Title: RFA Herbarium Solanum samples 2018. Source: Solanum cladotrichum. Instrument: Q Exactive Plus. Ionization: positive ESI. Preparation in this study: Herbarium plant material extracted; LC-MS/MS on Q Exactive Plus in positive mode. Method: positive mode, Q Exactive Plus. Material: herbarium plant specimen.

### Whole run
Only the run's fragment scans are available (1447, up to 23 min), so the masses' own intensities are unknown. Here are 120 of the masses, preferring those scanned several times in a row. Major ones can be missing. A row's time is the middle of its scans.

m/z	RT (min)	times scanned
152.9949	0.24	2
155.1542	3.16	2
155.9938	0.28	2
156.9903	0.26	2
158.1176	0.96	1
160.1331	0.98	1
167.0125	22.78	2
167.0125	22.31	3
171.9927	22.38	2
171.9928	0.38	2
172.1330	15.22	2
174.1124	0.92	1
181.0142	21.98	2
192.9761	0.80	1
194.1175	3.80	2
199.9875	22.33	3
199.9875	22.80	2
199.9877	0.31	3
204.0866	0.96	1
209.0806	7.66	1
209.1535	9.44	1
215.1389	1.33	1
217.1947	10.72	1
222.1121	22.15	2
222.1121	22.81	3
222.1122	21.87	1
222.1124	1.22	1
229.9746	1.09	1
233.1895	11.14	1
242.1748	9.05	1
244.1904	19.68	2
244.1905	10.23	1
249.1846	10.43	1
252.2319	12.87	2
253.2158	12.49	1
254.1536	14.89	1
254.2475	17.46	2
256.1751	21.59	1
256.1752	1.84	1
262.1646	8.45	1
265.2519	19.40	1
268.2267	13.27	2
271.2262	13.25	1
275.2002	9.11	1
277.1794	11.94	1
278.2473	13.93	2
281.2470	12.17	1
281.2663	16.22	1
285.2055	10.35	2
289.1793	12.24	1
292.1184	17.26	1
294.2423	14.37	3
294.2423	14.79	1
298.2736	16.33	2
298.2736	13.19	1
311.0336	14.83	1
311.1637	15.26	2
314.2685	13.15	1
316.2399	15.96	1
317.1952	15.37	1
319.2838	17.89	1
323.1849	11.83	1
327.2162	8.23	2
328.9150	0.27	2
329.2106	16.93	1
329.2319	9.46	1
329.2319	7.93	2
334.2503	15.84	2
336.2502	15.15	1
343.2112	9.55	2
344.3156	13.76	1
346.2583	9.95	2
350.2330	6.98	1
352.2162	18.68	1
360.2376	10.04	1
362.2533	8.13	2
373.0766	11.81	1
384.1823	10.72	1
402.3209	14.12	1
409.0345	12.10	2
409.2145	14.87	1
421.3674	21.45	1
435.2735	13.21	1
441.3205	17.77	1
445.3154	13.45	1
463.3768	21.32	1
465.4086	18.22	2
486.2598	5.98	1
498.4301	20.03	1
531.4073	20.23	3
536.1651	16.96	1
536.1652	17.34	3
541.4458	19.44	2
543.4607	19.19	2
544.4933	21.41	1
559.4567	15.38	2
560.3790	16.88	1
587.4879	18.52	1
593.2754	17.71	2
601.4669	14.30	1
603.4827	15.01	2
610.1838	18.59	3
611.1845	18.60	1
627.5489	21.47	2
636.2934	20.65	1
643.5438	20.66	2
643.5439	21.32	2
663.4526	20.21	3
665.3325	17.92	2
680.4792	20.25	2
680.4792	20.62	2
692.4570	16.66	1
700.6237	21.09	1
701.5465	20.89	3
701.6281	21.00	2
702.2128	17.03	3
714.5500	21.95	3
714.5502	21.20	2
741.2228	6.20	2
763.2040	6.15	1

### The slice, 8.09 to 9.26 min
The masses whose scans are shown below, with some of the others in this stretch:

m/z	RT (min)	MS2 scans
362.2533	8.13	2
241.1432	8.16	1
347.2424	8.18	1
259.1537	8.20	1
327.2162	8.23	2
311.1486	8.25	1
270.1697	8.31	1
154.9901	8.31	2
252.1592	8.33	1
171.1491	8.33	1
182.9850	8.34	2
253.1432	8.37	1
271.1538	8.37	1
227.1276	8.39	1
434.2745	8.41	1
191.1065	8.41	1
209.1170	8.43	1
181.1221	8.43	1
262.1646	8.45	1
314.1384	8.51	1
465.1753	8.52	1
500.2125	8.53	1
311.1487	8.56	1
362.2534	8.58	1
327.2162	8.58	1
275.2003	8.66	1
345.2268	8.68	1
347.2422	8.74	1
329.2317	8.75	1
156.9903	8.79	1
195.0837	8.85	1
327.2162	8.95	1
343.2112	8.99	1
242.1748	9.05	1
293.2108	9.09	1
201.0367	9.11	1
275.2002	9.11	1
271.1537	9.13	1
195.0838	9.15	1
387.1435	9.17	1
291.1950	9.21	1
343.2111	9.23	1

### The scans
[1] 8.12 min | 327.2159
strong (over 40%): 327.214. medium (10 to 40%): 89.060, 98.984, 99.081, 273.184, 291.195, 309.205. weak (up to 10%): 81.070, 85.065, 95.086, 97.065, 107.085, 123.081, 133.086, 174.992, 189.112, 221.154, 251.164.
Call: Precursor loses H2O to 309.205, 2 H2O to 291.195, 3 H2O to 273.184. By mass alone: 133.086 C6H13O3+, 123.081 C8H11O+, 107.085 C8H11+, 99.081 C6H11O+, 97.065 C6H9O+, 95.086 C7H11+, 89.060 C4H9O2+, 85.065 C5H9O+, 81.070 C6H9+. Often a marker: 133.086 (polyethylene glycol unit), 89.060 (polyethylene glycol unit); isomers are possible. No formula scored well. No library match.

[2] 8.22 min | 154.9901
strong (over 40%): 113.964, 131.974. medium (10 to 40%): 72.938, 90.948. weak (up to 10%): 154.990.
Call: Reads as inorganic or metal-containing ion.

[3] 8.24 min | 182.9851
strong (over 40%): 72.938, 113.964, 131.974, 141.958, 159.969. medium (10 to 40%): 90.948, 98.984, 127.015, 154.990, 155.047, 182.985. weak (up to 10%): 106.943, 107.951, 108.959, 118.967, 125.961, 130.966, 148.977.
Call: Probably not a sample metabolite as such: iron adduct ion, FeC5H7N2O2+.

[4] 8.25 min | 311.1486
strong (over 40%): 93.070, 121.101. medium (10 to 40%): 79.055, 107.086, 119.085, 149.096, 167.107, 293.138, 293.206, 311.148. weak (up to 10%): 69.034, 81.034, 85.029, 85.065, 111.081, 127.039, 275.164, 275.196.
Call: The ion is C16H23O6+.
Annotated peaks:
  311.148: precursor
  293.138: C16H21O5+ (H2O lost)
  167.107: C10H15O2+ (C6H8O4 lost)
  149.096: C10H13O+ (C6H10O5 lost)
  127.039: C6H7O3+ (C10H16O3 lost)
  121.101: C9H13+ (C7H10O6 lost)
  119.085: C9H11+ (C7H12O6 lost)
  111.081: C7H11O+
  107.086: C8H11+
  93.070: C7H9+
  85.065: C5H9O+
  85.029: C4H5O2+
  81.034: C5H5O+
  79.055: C6H7+
  69.034: C4H5O+

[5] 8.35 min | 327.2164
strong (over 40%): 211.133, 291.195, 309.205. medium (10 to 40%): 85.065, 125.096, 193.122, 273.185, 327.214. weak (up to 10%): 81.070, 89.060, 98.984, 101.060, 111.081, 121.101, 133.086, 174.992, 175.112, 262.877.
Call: Tentative composition C18H31O5+.
Annotated peaks:
  327.214: precursor
  309.205: C18H29O4+ (H2O lost)
  291.195: C18H27O3+ (2 H2O lost)
  273.185: C18H25O2+ (3 H2O lost)
  211.133: C12H19O3+ (C6H12O2 lost)
  193.122: C12H17O2+ (C6H14O3 lost)
  175.112: C12H15O+
  125.096: C8H13O+
  121.101: C9H13+
  111.081: C7H11O+
  101.060: C5H9O2+
  85.065: C5H9O+
  81.070: C6H9+

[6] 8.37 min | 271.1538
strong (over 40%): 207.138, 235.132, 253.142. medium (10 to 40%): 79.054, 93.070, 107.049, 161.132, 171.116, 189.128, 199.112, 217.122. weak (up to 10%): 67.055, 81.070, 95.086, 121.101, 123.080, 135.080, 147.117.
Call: Ion C14H23O5+, likely [M+H]+ of C14H22O5; structure open.
Annotated peaks:
  235.132: C14H19O3+ (2 H2O lost)
  217.122: C14H17O2+ (3 H2O lost)
  207.138: C13H19O2+ (CH2O2 + H2O lost)
  199.112: C14H15O+
  189.128: C13H17O+
  171.116: C13H15+
  161.132: C12H17+ (C2H6O5 lost)
  147.117: C11H15+ (C3H8O5 lost)
  135.080: C9H11O+ (C5H12O4 lost)
  123.080: C8H11O+ (C6H12O4 lost)
  121.101: C9H13+ (C5H10O5 lost)
  107.049: C7H7O+ (C7H16O4 lost)
  95.086: C7H11+ (C7H12O5 lost)
  93.070: C7H9+ (C7H14O5 lost)
  81.070: C6H9+ (C8H14O5 lost)
  79.054: C6H7+ (C8H16O5 lost)
  67.055: C5H7+

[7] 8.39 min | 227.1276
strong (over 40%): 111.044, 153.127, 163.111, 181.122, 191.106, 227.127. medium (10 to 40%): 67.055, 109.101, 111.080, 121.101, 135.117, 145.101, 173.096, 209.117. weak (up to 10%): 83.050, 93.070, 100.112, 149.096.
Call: The ion is C12H19O4+.
Annotated peaks:
  227.127: precursor
  209.117: C12H17O3+ (H2O lost)
  191.106: C12H15O2+ (2 H2O lost)
  181.122: C11H17O2+ (CH2O2 lost)
  173.096: C12H13O+ (3 H2O lost)
  163.111: C11H15O+ (CH2O2 + H2O lost)
  153.127: C10H17O+ (C2H2O3 lost)
  149.096: C10H13O+ (C2H6O3 lost)
  145.101: C11H13+
  135.117: C10H15+ (C2H4O4 lost)
  121.101: C9H13+ (C3H6O4 lost)
  111.080: C7H11O+ (C5H8O3 lost)
  111.044: C6H7O2+ (C6H12O2 lost)
  109.101: C8H13+ (C4H6O4 lost)
  93.070: C7H9+ (C5H10O4 lost)
  83.050: C5H7O+ (C7H12O3 lost)
  67.055: C5H7+ (C7H12O4 lost)

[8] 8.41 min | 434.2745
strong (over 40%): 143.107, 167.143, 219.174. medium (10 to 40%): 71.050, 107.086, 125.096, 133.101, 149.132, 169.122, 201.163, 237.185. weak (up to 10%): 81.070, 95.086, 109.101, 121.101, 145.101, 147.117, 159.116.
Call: Ion C21H40NO8+, likely [M+NH4]+ of C21H36O8; structure open.
Annotated peaks:
  237.185: C15H25O2+ (C6H15NO6 lost)
  219.174: C15H23O+
  201.163: C15H21+
  169.122: C10H17O2+
  167.143: C11H19O+
  159.116: C12H15+
  149.132: C11H17+
  147.117: C11H15+
  145.101: C11H13+
  143.107: C8H15O2+
  133.101: C10H13+
  125.096: C8H13O+
  121.101: C9H13+
  109.101: C8H13+
  107.086: C8H11+
  95.086: C7H11+
  81.070: C6H9+
  71.050: C4H7O+

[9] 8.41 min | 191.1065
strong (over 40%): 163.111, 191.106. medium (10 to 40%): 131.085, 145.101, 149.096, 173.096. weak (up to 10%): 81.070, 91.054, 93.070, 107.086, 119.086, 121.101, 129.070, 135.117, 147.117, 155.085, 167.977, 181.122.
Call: The ion is C12H15O2+.
Annotated peaks:
  191.106: precursor
  173.096: C12H13O+ (H2O lost)
  163.111: C11H15O+ (CO lost)
  155.085: C12H11+ (2 H2O lost)
  149.096: C10H13O+ (C2H2O lost)
  147.117: C11H15+ (CO2 lost)
  145.101: C11H13+ (CH2O2 lost)
  135.117: C10H15+ (C2O2 lost)
  131.085: C10H11+ (C2H4O2 lost)
  129.070: C10H9+ (C2H6O2 lost)
  121.101: C9H13+ (C3H2O2 lost)
  119.086: C9H11+ (C3H4O2 lost)
  107.086: C8H11+ (C4H4O2 lost)
  93.070: C7H9+ (C5H6O2 lost)
  91.054: C7H7+ (C5H8O2 lost)
  81.070: C6H9+ (C6H6O2 lost)

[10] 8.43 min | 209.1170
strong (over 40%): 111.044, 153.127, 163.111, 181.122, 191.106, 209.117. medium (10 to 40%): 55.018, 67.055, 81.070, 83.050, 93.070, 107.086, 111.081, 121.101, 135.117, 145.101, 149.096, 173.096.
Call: The ion is C12H17O3+.
Annotated peaks:
  209.117: precursor
  191.106: C12H15O2+ (H2O lost)
  181.122: C11H17O2+ (CO lost)
  173.096: C12H13O+ (2 H2O lost)
  163.111: C11H15O+ (CH2O2 lost)
  153.127: C10H17O+ (C2O2 lost)
  149.096: C10H13O+ (C2H4O2 lost)
  145.101: C11H13+ (CH2O2 + H2O lost)
  135.117: C10H15+ (C2H2O3 lost)
  121.101: C9H13+ (C3H4O3 lost)
  111.081: C7H11O+ (C5H6O2 lost)
  111.044: C6H7O2+ (C6H10O lost)
  107.086: C8H11+ (C4H6O3 lost)
  93.070: C7H9+ (C5H8O3 lost)
  83.050: C5H7O+ (C7H10O2 lost)
  81.070: C6H9+ (C6H8O3 lost)
  67.055: C5H7+ (C7H10O3 lost)
  55.018: C3H3O+ (C9H14O2 lost)

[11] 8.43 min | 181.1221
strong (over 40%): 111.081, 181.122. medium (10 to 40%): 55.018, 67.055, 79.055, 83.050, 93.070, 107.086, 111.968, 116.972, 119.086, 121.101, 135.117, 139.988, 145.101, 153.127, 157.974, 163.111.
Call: The ion is C11H17O2+.
Annotated peaks:
  181.122: precursor
  163.111: C11H15O+ (H2O lost)
  153.127: C10H17O+ (CO lost)
  145.101: C11H13+ (2 H2O lost)
  135.117: C10H15+ (CH2O2 lost)
  121.101: C9H13+ (C2H4O2 lost)
  119.086: C9H11+ (C2H6O2 lost)
  111.081: C7H11O+ (C4H6O lost)
  107.086: C8H11+ (C3H6O2 lost)
  93.070: C7H9+ (C4H8O2 lost)
  83.050: C5H7O+ (C6H10O lost)
  79.055: C6H7+ (C5H10O2 lost)
  67.055: C5H7+ (C6H10O2 lost)
  55.018: C3H3O+ (C8H14O lost)

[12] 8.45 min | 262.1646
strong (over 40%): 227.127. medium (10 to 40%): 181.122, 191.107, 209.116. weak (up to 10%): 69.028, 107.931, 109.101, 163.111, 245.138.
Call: Ion C12H24NO5+, likely [M+NH4]+ of C12H20O5; structure open.
Annotated peaks:
  245.138: C12H21O5+ (NH3 lost)
  227.127: C12H19O4+ (H2O + NH3 lost)
  209.116: C12H17O3+ (2 H2O + NH3 lost)
  191.107: C12H15O2+
  181.122: C11H17O2+
  163.111: C11H15O+

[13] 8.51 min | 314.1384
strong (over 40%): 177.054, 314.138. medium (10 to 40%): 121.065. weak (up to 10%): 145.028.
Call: The ion is C18H20NO4+. Likely class: Phenols.
Annotated peaks:
  314.138: precursor
  177.054: C10H9O3+ (C8H11NO lost)
  145.028: C9H5O2+ (C9H15NO2 lost)
  121.065: C8H9O+ (C10H11NO3 lost)

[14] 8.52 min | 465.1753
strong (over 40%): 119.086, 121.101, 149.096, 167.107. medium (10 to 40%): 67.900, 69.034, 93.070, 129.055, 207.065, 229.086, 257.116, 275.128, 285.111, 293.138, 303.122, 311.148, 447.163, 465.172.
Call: The ion is C23H29O10+.
Annotated peaks:
  465.172: precursor
  303.122: C17H19O5+ (C6H10O5 lost)
  293.138: C16H21O5+ (C7H8O5 lost)
  285.111: C17H17O4+ (C6H12O6 lost)
  275.128: C16H19O4+ (C7H10O6 lost)
  257.116: C16H17O3+
  229.086: C14H13O3+
  207.065: C11H11O4+
  167.107: C10H15O2+
  149.096: C10H13O+
  129.055: C6H9O3+
  121.101: C9H13+
  119.086: C9H11+
  93.070: C7H9+
  69.034: C4H5O+

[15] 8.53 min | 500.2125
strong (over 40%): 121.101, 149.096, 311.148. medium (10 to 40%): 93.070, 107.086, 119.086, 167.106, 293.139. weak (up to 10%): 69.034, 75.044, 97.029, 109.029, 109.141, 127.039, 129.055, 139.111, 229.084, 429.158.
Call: Ion C23H34NO11+, likely [M+NH4]+ of C23H30O11; structure open. Likely class: Saccharolipids.
Annotated peaks:
  311.148: C16H23O6+ (C7H11NO5 lost)
  293.139: C16H21O5+
  167.106: C10H15O2+
  149.096: C10H13O+
  139.111: C9H15O+
  127.039: C6H7O3+
  121.101: C9H13+
  119.086: C9H11+
  109.029: C6H5O2+
  107.086: C8H11+
  97.029: C5H5O2+
  93.070: C7H9+
  75.044: C3H7O2+
  69.034: C4H5O+

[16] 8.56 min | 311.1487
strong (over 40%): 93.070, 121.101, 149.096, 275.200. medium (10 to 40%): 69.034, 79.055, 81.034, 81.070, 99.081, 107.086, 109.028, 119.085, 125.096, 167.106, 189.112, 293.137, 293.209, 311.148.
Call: The ion is C16H23O6+.
Annotated peaks:
  311.148: precursor
  293.137: C16H21O5+ (H2O lost)
  189.112: C9H17O4+ (C7H6O2 lost)
  167.106: C10H15O2+ (C6H8O4 lost)
  149.096: C10H13O+ (C6H10O5 lost)
  125.096: C8H13O+ (C8H10O5 lost)
  121.101: C9H13+ (C7H10O6 lost)
  119.085: C9H11+ (C7H12O6 lost)
  109.028: C6H5O2+
  107.086: C8H11+
  99.081: C6H11O+
  93.070: C7H9+
  81.070: C6H9+
  81.034: C5H5O+
  79.055: C6H7+
  69.034: C4H5O+

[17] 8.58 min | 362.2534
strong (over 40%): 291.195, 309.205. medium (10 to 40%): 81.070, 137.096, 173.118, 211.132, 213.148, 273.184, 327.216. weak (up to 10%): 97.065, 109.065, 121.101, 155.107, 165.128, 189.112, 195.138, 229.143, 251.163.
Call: Ion C18H36NO6+, likely [M+NH4]+ of C18H32O6; structure open.
Annotated peaks:
  327.216: C18H31O5+ (H2O + NH3 lost)
  309.205: C18H29O4+ (2 H2O + NH3 lost)
  291.195: C18H27O3+
  273.184: C18H25O2+
  229.143: C12H21O4+ (C6H15NO2 lost)
  213.148: C12H21O3+ (C6H15NO3 lost)
  195.138: C12H19O2+
  189.112: C9H17O4+ (C9H19NO2 lost)
  173.118: C9H17O3+ (C9H19NO3 lost)
  165.128: C11H17O+
  155.107: C9H15O2+
  137.096: C9H13O+
  121.101: C9H13+
  109.065: C7H9O+
  97.065: C6H9O+
  81.070: C6H9+

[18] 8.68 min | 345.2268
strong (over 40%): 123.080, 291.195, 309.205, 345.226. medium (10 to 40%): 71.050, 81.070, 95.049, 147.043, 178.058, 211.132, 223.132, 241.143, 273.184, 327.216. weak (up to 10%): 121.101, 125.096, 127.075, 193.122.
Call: Ion C18H33O6+, likely [M+H]+ of C18H32O6; structure open.
Chance of each structure for C18H32O6 [M+H]+:
  delta14-9-PhytoF, CCC(O)C=CC(O)C1CC(O)C(CCCCCCCC(=O)O)O1: 0.05
  delta14-10-PhytoF, CCC(O)C=CC1OC(C(O)CCCCCCCC(=O)O)CC1O: 0.05
  not listed: 0.90
Annotated peaks:
  345.226: precursor
  327.216: C18H31O5+ (H2O lost)
  309.205: C18H29O4+ (2 H2O lost)
  291.195: C18H27O3+ (3 H2O lost)
  273.184: C18H25O2+
  241.143: C13H21O4+ (C5H12O2 lost)
  211.132: C12H19O3+ (C6H14O3 lost)
  147.043: C9H7O2+
  127.075: C7H11O2+
  125.096: C8H13O+
  123.080: C8H11O+
  121.101: C9H13+
  95.049: C6H7O+
  81.070: C6H9+
  71.050: C4H7O+

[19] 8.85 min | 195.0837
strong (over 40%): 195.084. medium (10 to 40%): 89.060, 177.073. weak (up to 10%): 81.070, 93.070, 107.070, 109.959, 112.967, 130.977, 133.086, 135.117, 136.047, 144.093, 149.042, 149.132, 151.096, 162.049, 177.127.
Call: Tentative composition C11H15OS+. This spectrum alone may not be enough to confirm it.
Annotated peaks:
  195.084: precursor
  177.073: C11H13S+ (H2O lost)
  162.049: C10H10S+•
  149.042: C9H9S+ (C2H6O lost)
  144.093: C11H12+•
  135.117: C10H15+ (COS lost)
  93.070: C7H9+ (C4H6OS lost)
  81.070: C6H9+ (C5H6OS lost)

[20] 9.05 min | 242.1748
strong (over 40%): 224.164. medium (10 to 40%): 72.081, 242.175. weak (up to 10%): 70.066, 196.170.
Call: Ion C13H24NO3+, likely [M+H]+ of C13H23NO3; structure open.
Chance of each structure for C13H23NO3 [M+H]+:
  O=C(O)CCCCCCCC(=O)N1CCCC1 (in silico): 0.20
  not listed: 0.80
Annotated peaks:
  242.175: precursor
  224.164: C13H22NO2+ (H2O lost)
  196.170: C12H22NO+ (CH2O2 lost)
  72.081: C4H10N+ (C9H14O3 lost)
  70.066: C4H8N+ (C9H16O3 lost)

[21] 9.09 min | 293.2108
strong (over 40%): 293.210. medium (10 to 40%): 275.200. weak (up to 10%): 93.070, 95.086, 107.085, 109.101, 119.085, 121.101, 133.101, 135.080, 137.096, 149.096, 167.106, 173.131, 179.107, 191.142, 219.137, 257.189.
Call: The ion is C18H29O3+.
Annotated peaks:
  293.210: precursor
  275.200: C18H27O2+ (H2O lost)
  257.189: C18H25O+ (2 H2O lost)
  219.137: C14H19O2+ (C4H10O lost)
  191.142: C13H19O+ (C5H10O2 lost)
  179.107: C11H15O2+ (C7H14O lost)
  167.106: C10H15O2+ (C8H14O lost)
  149.096: C10H13O+ (C8H16O2 lost)
  137.096: C9H13O+ (C9H16O2 lost)
  135.080: C9H11O+ (C9H18O2 lost)
  133.101: C10H13+ (C8H16O3 lost)
  121.101: C9H13+ (C9H16O3 lost)
  119.085: C9H11+ (C9H18O3 lost)
  109.101: C8H13+ (C10H16O3 lost)
  107.085: C8H11+ (C10H18O3 lost)
  95.086: C7H11+ (C11H18O3 lost)
  93.070: C7H9+

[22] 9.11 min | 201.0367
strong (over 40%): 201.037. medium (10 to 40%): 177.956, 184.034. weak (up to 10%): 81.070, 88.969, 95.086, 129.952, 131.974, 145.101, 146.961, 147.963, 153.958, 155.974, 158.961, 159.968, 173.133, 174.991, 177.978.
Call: No formula scored well. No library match.

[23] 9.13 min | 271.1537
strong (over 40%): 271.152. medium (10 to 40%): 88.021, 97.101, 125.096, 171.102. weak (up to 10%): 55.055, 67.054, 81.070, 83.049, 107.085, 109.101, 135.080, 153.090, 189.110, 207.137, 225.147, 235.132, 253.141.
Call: Precursor loses CH2O2 + H2O to 207.137, C6H10O4 to 125.096, C6H10O5 to 109.101. By mass alone: 171.102 C9H15O3+, 125.096 C8H13O+, 109.101 C8H13+, 107.085 C8H11+, 97.101 C7H13+, 83.049 C5H7O+, 81.070 C6H9+, 67.054 C5H7+, 55.055 C4H7+. No formula scored well. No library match.

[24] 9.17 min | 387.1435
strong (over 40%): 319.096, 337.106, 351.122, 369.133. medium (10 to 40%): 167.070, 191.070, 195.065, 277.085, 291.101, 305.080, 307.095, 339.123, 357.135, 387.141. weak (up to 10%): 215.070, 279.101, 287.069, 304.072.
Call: Ion C21H23O7+, likely [M+H]+ of C21H22O7; structure open.
Chance of each structure for C21H22O7 [M+H]+:
  COc1cc(C2Oc3c(OC)cc(C=CC=O)cc3C2CO)cc(OC)c1O: 0.35
  not listed: 0.65
Annotated peaks:
  387.141: precursor
  369.133: C21H21O6+ (H2O lost)
  351.122: C21H19O5+ (2 H2O lost)
  339.123: C20H19O5+ (CH4O2 lost)
  337.106: C20H17O5+
  319.096: C20H15O4+
  305.080: C19H13O4+
  291.101: C19H15O3+
  279.101: C18H15O3+ (C3H8O4 lost)
  277.085: C18H13O3+
  215.070: C13H11O3+ (C8H12O4 lost)
  195.065: C10H11O4+ (C11H12O3 lost)
  191.070: C11H11O3+ (C10H12O4 lost)
  167.070: C9H11O3+

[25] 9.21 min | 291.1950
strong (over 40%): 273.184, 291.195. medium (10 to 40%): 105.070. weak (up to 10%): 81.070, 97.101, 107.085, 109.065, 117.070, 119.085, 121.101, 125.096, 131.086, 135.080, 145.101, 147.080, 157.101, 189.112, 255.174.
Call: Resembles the [M+H-2H2O]+ spectrum of FA 18:2;O3 (m/z 293.2111); the precursor differs by -H2. Ion formula C18H27O3+. The formula is firmer than the structure.
Annotated peaks:
  291.195: precursor
  273.184: C18H25O2+ (H2O lost)
  255.174: C18H23O+ (2 H2O lost)
  157.101: C12H13+ (C6H14O3 lost)
  147.080: C10H11O+ (C8H16O2 lost)
  145.101: C11H13+ (C7H14O3 lost)
  135.080: C9H11O+ (C9H16O2 lost)
  131.086: C10H11+ (C8H16O3 lost)
  125.096: C8H13O+ (C10H14O2 lost)
  121.101: C9H13+ (C9H14O3 lost)
  119.085: C9H11+ (C9H16O3 lost)
  117.070: C9H9+ (C9H18O3 lost)
  109.065: C7H9O+ (C11H18O2 lost)
  107.085: C8H11+ (C10H16O3 lost)
  105.070: C8H9+ (C10H18O3 lost)
  97.101: C7H13+ (C11H14O3 lost)
  81.070: C6H9+

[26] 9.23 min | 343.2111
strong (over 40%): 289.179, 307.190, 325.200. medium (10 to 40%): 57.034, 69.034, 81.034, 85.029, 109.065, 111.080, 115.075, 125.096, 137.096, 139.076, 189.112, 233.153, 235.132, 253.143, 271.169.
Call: The ion is C18H31O6+.
Annotated peaks:
  325.200: C18H29O5+ (H2O lost)
  307.190: C18H27O4+ (2 H2O lost)
  289.179: C18H25O3+ (3 H2O lost)
  271.169: C18H23O2+
  253.143: C14H21O4+ (C4H10O2 lost)
  233.153: C15H21O2+
  189.112: C9H17O4+ (C9H14O2 lost)
  139.076: C8H11O2+
  137.096: C9H13O+
  125.096: C8H13O+
  115.075: C6H11O2+
  111.080: C7H11O+
  109.065: C7H9O+
  85.029: C4H5O2+
  81.034: C5H5O+
  69.034: C4H5O+
  57.034: C3H5O+

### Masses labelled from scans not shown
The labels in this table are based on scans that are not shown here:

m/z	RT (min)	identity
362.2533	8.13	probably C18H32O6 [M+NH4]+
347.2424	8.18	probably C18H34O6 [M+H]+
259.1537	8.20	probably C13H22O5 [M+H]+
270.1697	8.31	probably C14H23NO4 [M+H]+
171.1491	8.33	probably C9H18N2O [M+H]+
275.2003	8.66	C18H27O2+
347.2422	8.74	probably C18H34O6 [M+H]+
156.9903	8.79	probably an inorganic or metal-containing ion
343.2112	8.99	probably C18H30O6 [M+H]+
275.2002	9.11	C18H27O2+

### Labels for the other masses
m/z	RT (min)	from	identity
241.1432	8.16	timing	probably [M+H-H2O]+ of the molecule that gives 259.1537 (C13H22O5)
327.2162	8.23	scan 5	tentatively C18H31O5+
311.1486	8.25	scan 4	C16H23O6+
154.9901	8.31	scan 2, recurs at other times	probably an inorganic or metal-containing ion (perhaps background, or a peak's tail)
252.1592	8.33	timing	probably [M+H-H2O]+ of the molecule that gives 270.1697 (C14H23NO4)
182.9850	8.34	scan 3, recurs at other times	probably an iron adduct ion (perhaps background, or a peak's tail)
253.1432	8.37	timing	probably [M+H-H2O]+ of the molecule that gives 271.1538 (C14H22O5)
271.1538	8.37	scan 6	probably C14H22O5 [M+H]+
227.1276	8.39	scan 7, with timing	probably [M+H-H2O]+ of the molecule that gives 262.1646 (C12H20O5)
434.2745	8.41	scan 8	probably C21H36O8 [M+NH4]+
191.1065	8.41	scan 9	C12H15O2+
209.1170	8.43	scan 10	C12H17O3+
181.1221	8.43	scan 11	C11H17O2+
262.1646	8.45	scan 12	probably C12H20O5 [M+NH4]+
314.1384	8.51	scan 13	C18H20NO4+
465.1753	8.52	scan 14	C23H29O10+
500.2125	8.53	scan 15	probably C23H30O11 [M+NH4]+
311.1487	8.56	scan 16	C16H23O6+
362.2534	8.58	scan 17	probably C18H32O6 [M+NH4]+
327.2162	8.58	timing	probably [M+H-H2O]+ of the molecule that gives 362.2534 (C18H32O6)
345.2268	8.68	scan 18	probably C18H32O6 [M+H]+
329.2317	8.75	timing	probably [M+H-H2O]+ of the molecule that gives 347.2422 (C18H34O6)
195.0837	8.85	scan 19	tentatively C11H15OS+
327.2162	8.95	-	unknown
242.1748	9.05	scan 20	probably C13H23NO3 [M+H]+
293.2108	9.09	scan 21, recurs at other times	C18H29O3+ (perhaps background, or a peak's tail)
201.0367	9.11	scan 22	unknown
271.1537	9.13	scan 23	unknown
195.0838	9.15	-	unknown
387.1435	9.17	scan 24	probably C21H22O7 [M+H]+
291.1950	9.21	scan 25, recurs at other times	C18H27O3+ (perhaps background, or a peak's tail)
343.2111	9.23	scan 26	C18H31O6+

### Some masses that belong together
- At 8.20 min, 2 masses probably come from one molecule, C13H22O5: 259.1537 [M+H]+ and 241.1432 [M+H-H2O]+.
- At 8.31 min, 2 masses probably come from one molecule, C14H23NO4: 270.1697 [M+H]+ and 252.1592 [M+H-H2O]+.
- At 8.37 min, 2 masses probably come from one molecule, C14H22O5: 271.1538 [M+H]+ and 253.1432 [M+H-H2O]+.
- At 8.45 min, 2 masses probably come from one molecule, C12H20O5: 262.1646 [M+NH4]+ and 227.1276 [M+H-H2O]+.
- At 8.58 min, 2 masses probably come from one molecule, C18H32O6: 362.2534 [M+NH4]+ and 327.2162 [M+H-H2O]+.
- At 8.74 min, 2 masses probably come from one molecule, C18H34O6: 347.2422 [M+H]+ and 329.2317 [M+H-H2O]+.